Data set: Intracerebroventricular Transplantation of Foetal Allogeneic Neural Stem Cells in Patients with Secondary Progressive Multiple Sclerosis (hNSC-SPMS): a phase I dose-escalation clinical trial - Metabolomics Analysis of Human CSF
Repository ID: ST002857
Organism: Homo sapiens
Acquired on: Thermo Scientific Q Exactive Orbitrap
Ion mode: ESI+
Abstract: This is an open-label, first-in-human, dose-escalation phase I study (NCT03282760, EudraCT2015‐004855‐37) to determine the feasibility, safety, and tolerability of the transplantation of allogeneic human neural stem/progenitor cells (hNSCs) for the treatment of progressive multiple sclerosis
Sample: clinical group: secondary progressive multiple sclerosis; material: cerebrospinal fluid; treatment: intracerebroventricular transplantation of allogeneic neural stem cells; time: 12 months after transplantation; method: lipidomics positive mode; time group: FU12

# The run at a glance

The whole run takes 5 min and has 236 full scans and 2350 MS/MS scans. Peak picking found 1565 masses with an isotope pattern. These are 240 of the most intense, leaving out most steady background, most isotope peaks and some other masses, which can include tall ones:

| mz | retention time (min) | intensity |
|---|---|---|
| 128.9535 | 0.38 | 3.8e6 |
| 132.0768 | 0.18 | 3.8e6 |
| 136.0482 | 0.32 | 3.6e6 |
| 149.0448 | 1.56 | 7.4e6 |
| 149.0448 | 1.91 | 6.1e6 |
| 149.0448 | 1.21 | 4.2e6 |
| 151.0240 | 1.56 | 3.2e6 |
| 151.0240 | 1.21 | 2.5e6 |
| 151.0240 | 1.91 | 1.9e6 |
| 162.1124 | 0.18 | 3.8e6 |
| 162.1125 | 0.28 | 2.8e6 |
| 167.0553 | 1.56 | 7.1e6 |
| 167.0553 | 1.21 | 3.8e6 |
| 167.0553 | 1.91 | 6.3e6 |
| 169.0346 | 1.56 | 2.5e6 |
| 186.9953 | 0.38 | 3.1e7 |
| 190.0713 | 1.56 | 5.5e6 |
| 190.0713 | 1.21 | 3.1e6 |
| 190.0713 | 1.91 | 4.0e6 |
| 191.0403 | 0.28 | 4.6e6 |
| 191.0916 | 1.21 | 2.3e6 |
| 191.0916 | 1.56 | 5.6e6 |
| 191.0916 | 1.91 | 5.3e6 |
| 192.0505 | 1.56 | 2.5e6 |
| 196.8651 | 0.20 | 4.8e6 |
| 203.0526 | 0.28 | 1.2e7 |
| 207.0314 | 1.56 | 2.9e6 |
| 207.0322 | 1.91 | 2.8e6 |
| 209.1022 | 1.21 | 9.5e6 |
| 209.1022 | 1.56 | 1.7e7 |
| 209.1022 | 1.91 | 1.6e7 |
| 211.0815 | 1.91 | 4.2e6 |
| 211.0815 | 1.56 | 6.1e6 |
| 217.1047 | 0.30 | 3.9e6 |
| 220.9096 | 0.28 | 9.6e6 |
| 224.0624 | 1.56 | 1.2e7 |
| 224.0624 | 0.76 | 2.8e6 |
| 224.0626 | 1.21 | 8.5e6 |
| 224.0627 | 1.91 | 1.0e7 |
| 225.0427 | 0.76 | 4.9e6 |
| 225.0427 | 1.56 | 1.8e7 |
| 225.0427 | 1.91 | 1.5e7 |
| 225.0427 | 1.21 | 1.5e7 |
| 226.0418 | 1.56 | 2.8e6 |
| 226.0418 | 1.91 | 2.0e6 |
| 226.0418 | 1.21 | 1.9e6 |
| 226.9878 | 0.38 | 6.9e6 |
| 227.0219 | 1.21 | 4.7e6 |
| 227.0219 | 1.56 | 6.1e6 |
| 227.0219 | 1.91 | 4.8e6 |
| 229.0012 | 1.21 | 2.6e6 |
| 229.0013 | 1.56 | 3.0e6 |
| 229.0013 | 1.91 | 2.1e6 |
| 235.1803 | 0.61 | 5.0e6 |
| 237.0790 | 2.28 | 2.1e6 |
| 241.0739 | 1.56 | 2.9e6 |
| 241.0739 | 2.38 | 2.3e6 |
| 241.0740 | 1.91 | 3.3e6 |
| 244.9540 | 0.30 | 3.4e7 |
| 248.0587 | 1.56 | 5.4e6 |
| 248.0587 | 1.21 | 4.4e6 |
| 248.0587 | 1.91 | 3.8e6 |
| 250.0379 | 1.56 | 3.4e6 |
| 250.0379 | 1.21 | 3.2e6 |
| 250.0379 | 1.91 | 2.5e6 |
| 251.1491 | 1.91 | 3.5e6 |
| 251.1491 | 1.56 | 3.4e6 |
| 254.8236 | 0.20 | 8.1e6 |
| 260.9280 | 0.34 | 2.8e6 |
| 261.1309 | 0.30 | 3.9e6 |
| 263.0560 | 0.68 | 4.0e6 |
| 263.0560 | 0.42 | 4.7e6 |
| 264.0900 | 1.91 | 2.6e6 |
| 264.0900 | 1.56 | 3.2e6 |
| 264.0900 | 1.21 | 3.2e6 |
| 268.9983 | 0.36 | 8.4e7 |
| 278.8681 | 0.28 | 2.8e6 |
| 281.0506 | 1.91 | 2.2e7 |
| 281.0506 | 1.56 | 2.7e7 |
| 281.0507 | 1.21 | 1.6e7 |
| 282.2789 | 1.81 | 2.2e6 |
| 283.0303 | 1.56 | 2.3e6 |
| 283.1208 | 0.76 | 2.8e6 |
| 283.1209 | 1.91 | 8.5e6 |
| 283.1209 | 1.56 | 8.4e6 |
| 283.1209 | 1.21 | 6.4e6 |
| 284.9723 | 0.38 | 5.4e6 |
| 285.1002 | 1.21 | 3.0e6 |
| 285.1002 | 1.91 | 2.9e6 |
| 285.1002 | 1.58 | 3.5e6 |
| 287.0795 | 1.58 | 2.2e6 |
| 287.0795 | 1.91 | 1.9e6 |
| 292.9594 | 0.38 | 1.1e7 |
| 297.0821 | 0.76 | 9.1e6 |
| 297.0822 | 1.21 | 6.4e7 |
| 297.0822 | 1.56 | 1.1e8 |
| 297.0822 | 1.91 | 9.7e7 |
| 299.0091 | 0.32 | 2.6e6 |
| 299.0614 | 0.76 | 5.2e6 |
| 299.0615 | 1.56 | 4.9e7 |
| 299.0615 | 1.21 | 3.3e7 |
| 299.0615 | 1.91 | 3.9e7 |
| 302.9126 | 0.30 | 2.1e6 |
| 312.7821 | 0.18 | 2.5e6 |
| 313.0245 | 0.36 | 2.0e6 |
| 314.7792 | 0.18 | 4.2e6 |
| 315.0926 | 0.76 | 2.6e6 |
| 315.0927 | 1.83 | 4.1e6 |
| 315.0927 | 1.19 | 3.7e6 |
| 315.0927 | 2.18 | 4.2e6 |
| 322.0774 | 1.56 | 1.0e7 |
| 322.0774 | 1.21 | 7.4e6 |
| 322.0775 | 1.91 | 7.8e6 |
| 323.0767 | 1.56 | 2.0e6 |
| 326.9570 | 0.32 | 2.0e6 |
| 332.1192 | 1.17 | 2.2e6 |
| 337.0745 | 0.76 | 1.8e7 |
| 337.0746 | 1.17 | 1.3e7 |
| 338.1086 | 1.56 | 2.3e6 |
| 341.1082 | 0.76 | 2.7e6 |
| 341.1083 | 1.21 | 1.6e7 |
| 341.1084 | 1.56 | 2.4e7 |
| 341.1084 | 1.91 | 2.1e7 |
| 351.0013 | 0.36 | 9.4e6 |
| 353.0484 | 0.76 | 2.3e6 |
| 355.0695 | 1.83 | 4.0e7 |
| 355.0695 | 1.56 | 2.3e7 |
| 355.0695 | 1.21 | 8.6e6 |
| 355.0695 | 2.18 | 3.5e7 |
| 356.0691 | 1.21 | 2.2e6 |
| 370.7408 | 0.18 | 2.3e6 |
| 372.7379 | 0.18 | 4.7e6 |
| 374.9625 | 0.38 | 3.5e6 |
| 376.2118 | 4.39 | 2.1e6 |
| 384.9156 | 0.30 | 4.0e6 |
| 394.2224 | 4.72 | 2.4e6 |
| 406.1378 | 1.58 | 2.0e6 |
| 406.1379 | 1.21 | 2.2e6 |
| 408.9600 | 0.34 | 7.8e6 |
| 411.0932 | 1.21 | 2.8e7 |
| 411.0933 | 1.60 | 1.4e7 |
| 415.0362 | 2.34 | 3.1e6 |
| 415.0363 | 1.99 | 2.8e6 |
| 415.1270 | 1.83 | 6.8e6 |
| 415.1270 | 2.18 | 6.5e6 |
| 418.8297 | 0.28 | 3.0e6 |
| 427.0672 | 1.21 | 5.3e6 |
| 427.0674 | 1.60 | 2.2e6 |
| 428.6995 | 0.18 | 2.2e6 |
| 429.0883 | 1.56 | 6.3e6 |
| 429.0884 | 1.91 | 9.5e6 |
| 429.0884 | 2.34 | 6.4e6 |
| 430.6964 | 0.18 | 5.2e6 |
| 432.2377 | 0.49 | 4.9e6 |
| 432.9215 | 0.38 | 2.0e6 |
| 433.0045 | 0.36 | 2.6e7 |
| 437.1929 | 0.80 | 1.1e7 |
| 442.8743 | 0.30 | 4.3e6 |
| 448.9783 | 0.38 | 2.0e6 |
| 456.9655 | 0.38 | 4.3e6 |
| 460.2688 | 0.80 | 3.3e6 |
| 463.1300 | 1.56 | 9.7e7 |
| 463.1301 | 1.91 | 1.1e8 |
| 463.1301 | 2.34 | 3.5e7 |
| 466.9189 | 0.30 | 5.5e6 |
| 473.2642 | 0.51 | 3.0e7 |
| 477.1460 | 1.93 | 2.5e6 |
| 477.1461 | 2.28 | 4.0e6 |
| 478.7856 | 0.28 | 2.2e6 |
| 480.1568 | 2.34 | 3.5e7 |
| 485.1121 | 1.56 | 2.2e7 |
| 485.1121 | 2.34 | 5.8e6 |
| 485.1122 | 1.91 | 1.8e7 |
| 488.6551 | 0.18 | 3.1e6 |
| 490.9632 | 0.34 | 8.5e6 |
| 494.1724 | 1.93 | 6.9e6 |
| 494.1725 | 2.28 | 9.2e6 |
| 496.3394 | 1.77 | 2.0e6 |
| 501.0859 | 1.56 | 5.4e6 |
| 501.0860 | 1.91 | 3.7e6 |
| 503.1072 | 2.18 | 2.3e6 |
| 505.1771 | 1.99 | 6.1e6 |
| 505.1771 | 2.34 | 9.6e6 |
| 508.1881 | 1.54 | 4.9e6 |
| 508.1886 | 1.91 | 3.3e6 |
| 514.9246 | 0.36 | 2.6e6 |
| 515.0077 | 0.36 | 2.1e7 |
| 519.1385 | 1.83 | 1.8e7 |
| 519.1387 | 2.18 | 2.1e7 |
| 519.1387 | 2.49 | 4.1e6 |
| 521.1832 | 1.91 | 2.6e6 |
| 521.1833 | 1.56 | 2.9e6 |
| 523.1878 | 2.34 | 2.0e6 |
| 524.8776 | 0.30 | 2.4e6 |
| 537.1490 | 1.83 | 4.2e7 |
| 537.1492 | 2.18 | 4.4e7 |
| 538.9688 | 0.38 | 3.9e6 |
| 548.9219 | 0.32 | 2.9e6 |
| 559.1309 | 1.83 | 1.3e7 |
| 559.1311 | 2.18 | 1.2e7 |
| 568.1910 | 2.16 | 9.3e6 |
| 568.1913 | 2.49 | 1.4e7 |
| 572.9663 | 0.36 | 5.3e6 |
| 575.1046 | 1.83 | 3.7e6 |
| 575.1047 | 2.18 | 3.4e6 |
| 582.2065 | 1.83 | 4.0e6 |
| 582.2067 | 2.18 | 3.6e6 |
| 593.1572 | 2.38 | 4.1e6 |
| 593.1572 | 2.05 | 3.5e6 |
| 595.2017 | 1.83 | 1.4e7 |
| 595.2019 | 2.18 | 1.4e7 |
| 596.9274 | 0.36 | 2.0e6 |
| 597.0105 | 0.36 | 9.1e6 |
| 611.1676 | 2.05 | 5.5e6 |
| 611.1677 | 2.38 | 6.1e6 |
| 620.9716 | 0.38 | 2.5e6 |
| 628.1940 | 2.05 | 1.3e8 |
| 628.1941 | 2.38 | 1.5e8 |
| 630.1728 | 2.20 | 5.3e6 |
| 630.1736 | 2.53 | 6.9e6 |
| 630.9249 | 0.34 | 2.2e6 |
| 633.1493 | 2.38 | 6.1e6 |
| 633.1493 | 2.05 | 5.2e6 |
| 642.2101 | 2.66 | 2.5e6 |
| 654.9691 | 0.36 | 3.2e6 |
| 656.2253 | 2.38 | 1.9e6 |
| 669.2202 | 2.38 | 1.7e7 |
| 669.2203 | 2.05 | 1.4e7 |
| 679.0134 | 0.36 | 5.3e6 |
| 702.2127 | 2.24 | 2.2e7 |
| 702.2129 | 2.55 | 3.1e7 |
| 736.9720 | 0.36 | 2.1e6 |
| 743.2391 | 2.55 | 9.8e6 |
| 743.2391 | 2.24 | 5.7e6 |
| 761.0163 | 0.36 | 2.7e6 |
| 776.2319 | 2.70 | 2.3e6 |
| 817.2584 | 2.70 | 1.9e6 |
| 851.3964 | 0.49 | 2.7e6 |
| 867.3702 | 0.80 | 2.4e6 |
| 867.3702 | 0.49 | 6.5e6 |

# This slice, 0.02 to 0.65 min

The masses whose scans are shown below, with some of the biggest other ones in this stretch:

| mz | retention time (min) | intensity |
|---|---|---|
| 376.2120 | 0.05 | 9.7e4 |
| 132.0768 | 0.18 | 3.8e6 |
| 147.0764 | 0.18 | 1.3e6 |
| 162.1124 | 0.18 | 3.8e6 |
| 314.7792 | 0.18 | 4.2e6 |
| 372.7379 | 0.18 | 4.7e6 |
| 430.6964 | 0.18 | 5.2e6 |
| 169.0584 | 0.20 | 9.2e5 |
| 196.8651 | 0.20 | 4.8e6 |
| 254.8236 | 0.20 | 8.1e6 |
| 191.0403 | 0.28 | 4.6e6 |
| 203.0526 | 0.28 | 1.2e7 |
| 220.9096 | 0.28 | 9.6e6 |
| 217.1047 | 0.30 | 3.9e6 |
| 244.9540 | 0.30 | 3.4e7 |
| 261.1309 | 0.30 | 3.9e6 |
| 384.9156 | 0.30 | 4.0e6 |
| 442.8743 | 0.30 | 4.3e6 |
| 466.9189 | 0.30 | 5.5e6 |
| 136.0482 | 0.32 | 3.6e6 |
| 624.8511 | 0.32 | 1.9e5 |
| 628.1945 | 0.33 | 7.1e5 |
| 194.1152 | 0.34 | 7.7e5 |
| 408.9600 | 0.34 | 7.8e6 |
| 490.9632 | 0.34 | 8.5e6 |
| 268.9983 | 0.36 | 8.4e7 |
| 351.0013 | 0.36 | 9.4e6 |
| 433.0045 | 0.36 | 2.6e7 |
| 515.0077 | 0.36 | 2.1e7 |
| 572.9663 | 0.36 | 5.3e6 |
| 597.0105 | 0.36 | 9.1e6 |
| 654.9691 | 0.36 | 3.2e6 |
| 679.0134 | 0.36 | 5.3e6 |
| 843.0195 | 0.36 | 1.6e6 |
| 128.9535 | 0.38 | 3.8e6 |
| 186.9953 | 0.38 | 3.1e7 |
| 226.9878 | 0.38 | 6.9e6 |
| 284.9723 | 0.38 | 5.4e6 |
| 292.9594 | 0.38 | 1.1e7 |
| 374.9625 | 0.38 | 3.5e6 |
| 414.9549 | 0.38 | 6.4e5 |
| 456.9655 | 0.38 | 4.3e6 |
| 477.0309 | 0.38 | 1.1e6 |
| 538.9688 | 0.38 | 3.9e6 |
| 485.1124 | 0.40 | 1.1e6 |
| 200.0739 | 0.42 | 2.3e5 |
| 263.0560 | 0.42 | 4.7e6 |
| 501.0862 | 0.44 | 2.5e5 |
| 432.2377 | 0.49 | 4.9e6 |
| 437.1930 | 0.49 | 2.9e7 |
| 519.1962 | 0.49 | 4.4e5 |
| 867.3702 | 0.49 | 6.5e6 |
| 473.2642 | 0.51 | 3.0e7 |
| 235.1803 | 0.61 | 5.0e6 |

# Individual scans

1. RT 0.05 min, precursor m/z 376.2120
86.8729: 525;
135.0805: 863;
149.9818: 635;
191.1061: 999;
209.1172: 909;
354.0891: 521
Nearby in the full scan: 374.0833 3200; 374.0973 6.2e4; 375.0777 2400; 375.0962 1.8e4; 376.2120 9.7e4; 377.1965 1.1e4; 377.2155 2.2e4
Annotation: Composition C21H30NO5+; not identified further. Confidence 1.00. Likely class: Benzene and substituted derivatives.
Peaks:
135.0805: C9H11O+
191.1061: C12H15O2+
209.1172: C12H17O3+

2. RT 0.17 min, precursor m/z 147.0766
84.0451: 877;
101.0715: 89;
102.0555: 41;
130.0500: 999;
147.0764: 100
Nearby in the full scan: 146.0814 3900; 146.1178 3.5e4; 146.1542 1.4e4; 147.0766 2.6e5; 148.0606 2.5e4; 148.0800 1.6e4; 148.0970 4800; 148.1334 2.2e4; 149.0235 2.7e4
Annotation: Neutral formula C5H10N2O3 ([M+H]+); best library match Glutamine, SMILES N=C(O)CCC(N)C(=O)O. Compound class: Carboxylic acids and derivatives.
Peaks:
84.0451: C4H6NO+ (CH5NO2 lost)
101.0715: C4H9N2O+ (CH2O2 lost)
102.0555: C4H8NO2+ (CH3NO lost)
130.0500: C5H8NO3+ (NH3 lost)
147.0764: C5H11N2O3+ (precursor)

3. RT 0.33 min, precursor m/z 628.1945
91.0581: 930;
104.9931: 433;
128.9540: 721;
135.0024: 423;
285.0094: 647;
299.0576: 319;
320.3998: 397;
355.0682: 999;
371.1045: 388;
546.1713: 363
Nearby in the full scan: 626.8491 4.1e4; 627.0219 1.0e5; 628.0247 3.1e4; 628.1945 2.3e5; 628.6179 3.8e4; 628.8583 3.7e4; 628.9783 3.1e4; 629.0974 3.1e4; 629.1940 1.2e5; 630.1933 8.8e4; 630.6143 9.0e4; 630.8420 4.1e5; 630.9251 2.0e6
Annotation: Likely siloxane background ion. This scan alone may not settle the call. Confidence 0.93.

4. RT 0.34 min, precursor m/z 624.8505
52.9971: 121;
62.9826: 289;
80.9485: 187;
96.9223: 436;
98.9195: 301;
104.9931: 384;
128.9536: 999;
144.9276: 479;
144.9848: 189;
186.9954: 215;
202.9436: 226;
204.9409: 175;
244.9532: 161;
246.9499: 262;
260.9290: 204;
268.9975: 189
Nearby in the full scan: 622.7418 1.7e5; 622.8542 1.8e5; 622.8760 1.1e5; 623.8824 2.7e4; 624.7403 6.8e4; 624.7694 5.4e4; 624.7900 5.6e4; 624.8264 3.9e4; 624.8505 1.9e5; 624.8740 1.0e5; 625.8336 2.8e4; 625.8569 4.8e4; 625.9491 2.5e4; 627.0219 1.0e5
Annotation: Likely inorganic or metal-containing ion. Confidence 0.65. The spectrum may be mixed.

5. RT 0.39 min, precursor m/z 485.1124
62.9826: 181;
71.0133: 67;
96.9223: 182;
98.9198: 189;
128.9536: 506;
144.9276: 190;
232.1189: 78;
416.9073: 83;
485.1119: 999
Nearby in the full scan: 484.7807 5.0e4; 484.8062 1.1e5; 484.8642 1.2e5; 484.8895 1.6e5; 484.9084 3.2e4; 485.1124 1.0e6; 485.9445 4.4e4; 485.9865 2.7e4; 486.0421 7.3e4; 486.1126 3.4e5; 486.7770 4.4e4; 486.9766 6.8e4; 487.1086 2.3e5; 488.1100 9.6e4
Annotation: Ion formula probably C23H21F3N2NaO3S+. This ion alone may not settle the call. Some main peaks are unassigned, so the spectrum may be mixed.

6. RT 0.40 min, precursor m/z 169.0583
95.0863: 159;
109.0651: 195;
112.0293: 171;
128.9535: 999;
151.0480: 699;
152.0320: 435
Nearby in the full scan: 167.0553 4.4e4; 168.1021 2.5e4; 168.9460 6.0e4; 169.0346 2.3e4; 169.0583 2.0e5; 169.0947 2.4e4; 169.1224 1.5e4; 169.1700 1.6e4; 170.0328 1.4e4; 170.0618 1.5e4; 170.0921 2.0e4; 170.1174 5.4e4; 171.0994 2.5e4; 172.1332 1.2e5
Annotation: This mass peaks at the same time as that of scan 2, and the two masses fit one molecule, C5H10N2O3, as [M+H]+ there and [M+Na]+ here. [M+Na]+ of C5H10N2O3, probably Glutamine, NC(=O)CCC(N)C(=O)O.

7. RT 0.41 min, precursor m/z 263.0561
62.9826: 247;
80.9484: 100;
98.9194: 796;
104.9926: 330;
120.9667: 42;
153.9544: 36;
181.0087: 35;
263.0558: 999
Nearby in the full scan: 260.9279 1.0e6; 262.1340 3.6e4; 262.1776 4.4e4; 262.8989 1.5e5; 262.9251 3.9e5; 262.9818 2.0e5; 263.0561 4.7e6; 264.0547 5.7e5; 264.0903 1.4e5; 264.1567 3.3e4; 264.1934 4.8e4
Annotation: Likely inorganic or metal-containing ion. Confidence 0.80.

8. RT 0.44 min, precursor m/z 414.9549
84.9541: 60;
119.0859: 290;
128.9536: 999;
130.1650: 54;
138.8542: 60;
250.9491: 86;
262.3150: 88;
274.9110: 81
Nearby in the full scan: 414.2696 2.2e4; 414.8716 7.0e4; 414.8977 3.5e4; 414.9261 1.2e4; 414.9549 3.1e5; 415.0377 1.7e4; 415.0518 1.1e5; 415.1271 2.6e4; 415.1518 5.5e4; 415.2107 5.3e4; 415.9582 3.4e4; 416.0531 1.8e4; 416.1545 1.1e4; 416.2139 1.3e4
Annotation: Likely inorganic or metal-containing ion. Confidence 0.80. The spectrum may be mixed.

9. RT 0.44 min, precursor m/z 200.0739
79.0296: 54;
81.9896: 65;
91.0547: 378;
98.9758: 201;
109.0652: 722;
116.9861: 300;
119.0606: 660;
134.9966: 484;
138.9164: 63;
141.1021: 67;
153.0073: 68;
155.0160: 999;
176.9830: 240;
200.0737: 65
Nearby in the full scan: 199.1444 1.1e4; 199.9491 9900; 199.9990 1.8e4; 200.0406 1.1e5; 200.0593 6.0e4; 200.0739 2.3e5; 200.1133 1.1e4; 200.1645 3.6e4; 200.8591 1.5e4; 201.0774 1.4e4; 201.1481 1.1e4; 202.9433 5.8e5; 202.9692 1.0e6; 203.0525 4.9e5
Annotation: Composition C9H14NO2S+; not identified further. Confidence 0.99. Likely class: Benzene and substituted derivatives.
Peaks:
91.0547: C7H7+
109.0652: C7H9O+ (C2H5NOS lost)
155.0160: C7H7O2S+ (C2H7N lost)
200.0737: C9H14NO2S+ (precursor)

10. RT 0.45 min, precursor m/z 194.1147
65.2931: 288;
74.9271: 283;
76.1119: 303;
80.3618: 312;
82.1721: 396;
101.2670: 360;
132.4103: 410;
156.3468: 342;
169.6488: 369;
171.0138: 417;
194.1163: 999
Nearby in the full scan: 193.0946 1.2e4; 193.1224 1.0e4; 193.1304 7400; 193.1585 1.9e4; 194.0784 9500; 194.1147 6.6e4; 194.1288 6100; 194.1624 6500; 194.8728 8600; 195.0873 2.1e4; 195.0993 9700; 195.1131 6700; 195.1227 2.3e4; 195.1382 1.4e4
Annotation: Composition C9H17NNaO2+; not identified further. This ion alone may not settle the call. Some main peaks are unassigned, so the spectrum may be mixed.

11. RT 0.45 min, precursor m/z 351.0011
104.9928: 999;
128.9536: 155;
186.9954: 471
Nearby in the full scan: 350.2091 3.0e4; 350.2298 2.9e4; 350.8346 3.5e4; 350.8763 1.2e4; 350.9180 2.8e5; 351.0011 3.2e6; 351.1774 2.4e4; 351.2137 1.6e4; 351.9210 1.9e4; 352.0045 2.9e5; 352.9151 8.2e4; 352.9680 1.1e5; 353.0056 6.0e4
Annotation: Probably not a sample metabolite as such: salt cluster ion, C8H12O8Na5+. Confidence 0.97.

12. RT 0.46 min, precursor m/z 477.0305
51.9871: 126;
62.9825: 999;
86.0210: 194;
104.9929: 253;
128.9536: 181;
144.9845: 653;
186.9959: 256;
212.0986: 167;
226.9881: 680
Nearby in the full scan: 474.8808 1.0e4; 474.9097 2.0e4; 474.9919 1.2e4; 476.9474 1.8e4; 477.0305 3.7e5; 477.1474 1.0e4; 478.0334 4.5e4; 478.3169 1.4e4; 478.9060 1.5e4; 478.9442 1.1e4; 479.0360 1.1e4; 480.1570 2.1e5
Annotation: Likely inorganic or metal-containing ion. Confidence 0.80.

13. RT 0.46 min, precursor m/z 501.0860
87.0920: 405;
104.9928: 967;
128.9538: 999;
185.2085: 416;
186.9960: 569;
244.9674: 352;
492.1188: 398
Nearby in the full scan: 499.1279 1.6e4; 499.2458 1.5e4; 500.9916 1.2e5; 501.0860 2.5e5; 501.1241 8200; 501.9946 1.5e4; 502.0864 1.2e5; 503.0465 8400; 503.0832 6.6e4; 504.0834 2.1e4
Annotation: Ion formula probably C23H21F3KN2O3S+. This ion alone may not settle the call. Confidence 0.86.
Peaks:
87.0920: C4H11N2+
104.9928: C2H2FN2S+

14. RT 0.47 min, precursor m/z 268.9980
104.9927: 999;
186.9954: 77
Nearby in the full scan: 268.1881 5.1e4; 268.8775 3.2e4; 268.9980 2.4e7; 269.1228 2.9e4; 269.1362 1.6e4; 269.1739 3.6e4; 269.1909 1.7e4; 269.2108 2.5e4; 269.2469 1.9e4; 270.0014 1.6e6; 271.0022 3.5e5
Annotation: Probably not a sample metabolite as such: salt cluster ion, C6H9O6Na4+. Confidence 0.97.

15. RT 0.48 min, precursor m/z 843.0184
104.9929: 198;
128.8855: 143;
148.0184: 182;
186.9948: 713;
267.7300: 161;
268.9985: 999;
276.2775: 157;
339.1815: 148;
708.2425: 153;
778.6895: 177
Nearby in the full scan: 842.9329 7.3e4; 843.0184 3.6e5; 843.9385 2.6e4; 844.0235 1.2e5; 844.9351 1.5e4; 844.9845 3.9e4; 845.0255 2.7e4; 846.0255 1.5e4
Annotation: Probably not a sample metabolite as such: salt cluster ion, C20H30O20Na11+. Confidence 0.66.

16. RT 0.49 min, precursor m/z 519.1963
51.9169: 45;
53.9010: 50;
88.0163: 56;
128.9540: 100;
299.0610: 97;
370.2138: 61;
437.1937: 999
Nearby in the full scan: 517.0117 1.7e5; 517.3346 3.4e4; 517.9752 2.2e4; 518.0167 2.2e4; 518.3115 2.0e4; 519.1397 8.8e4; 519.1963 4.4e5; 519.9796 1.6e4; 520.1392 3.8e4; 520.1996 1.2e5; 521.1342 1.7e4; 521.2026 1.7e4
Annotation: Likely siloxane background ion. This scan alone may not settle the call. Confidence 0.93.

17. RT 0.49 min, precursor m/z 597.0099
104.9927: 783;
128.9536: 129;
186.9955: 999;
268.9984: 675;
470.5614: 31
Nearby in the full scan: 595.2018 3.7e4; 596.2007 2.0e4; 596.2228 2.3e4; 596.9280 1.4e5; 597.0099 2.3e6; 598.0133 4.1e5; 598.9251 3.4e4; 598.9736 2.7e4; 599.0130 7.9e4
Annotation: Probably not a sample metabolite as such: salt cluster ion, C14H21O14Na8+. Confidence 0.94.

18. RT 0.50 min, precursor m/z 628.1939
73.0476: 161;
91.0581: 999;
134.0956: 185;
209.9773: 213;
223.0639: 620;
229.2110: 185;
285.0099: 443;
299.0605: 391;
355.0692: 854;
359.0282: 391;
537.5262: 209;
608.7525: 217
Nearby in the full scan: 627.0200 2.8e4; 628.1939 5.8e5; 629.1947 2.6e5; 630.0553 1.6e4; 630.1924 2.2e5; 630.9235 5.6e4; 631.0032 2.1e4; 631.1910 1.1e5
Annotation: Likely siloxane background ion. Confidence 0.95.

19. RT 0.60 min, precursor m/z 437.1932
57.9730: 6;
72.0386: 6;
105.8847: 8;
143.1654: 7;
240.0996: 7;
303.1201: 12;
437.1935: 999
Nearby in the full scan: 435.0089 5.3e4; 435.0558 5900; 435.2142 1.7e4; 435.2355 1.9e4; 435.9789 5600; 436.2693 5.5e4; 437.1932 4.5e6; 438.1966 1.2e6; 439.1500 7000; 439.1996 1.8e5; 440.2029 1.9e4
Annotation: Composition C24H30NaO6+; not identified further. This scan alone may not settle the call.

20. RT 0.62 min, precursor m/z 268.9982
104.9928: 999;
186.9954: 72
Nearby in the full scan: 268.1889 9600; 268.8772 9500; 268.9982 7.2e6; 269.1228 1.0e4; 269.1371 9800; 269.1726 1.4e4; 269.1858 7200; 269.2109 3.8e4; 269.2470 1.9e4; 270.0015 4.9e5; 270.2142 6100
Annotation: Probably not a sample metabolite as such: salt cluster ion, C6H9O6Na4+. Confidence 0.97.

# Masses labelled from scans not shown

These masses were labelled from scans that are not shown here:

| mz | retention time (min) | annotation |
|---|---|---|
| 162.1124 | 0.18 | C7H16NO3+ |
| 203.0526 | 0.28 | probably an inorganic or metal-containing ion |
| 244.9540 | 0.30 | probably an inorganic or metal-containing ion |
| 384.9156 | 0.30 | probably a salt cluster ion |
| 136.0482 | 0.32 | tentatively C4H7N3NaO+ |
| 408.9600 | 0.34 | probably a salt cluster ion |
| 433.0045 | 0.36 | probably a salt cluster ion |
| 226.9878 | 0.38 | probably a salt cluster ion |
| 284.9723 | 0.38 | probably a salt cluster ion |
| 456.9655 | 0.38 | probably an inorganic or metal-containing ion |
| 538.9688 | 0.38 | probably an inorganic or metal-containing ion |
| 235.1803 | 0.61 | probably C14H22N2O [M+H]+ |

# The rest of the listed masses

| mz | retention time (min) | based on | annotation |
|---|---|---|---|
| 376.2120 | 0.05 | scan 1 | C21H30NO5+ |
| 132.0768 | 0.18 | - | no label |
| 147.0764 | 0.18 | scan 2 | putatively Glutamine, C5H10N2O3 [M+H]+ |
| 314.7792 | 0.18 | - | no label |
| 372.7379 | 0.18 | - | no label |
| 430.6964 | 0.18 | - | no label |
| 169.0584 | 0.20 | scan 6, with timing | probably [M+Na]+ of the molecule that gives 147.0764 (putatively Glutamine) |
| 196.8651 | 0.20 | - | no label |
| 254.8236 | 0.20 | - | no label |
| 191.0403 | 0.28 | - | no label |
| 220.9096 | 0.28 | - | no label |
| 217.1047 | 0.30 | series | likely a PEG-type polymer or detergent, one of a series with steps of C2H4O |
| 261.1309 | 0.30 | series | likely a PEG-type polymer or detergent, one of a series with steps of C2H4O |
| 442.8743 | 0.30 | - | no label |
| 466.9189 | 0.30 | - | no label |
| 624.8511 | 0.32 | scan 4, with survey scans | probably an isotope peak of 622.8536 |
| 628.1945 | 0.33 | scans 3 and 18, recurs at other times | probably a siloxane background ion (perhaps background, or a peak's tail) |
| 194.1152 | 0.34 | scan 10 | probably C9H17NNaO2+ (the spectrum may be mixed) |
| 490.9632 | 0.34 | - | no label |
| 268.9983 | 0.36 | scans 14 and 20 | probably a salt cluster ion |
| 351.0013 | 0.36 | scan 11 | probably a salt cluster ion |
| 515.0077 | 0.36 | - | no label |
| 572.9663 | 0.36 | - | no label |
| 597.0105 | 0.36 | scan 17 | probably a salt cluster ion |
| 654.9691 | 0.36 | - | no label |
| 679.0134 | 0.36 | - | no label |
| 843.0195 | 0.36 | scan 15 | probably a salt cluster ion |
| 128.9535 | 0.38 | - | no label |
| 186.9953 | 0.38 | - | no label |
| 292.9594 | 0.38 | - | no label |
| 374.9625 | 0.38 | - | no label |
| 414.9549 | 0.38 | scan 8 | probably an inorganic or metal-containing ion |
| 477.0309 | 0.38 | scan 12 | probably an inorganic or metal-containing ion |
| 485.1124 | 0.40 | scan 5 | tentatively C23H21F3N2NaO3S+ (the spectrum may be mixed) |
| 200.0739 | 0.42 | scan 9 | C9H14NO2S+ |
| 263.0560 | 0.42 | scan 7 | probably an inorganic or metal-containing ion |
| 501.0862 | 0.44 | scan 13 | tentatively C23H21F3KN2O3S+ |
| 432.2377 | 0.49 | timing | probably [M+NH4]+ of the molecule that gives 437.1930 (C24H30O6) |
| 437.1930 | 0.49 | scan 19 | probably C24H30NaO6+, which with 432.2377 and 867.3702 fits [M+Na]+ of C24H30O6 |
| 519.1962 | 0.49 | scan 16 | probably a siloxane background ion |
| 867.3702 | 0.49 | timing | probably [2M+K]+ of the molecule that gives 437.1930 (C24H30O6) |
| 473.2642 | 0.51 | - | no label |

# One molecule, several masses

- At 0.18 min, 2 masses probably come from one molecule, putatively Glutamine (C5H10N2O3): 147.0764 [M+H]+ and 169.0584 [M+Na]+.
- At 0.49 min, 3 masses probably come from one molecule, C24H30O6: 437.1930 [M+Na]+, 432.2377 [M+NH4]+ and 867.3702 [2M+K]+.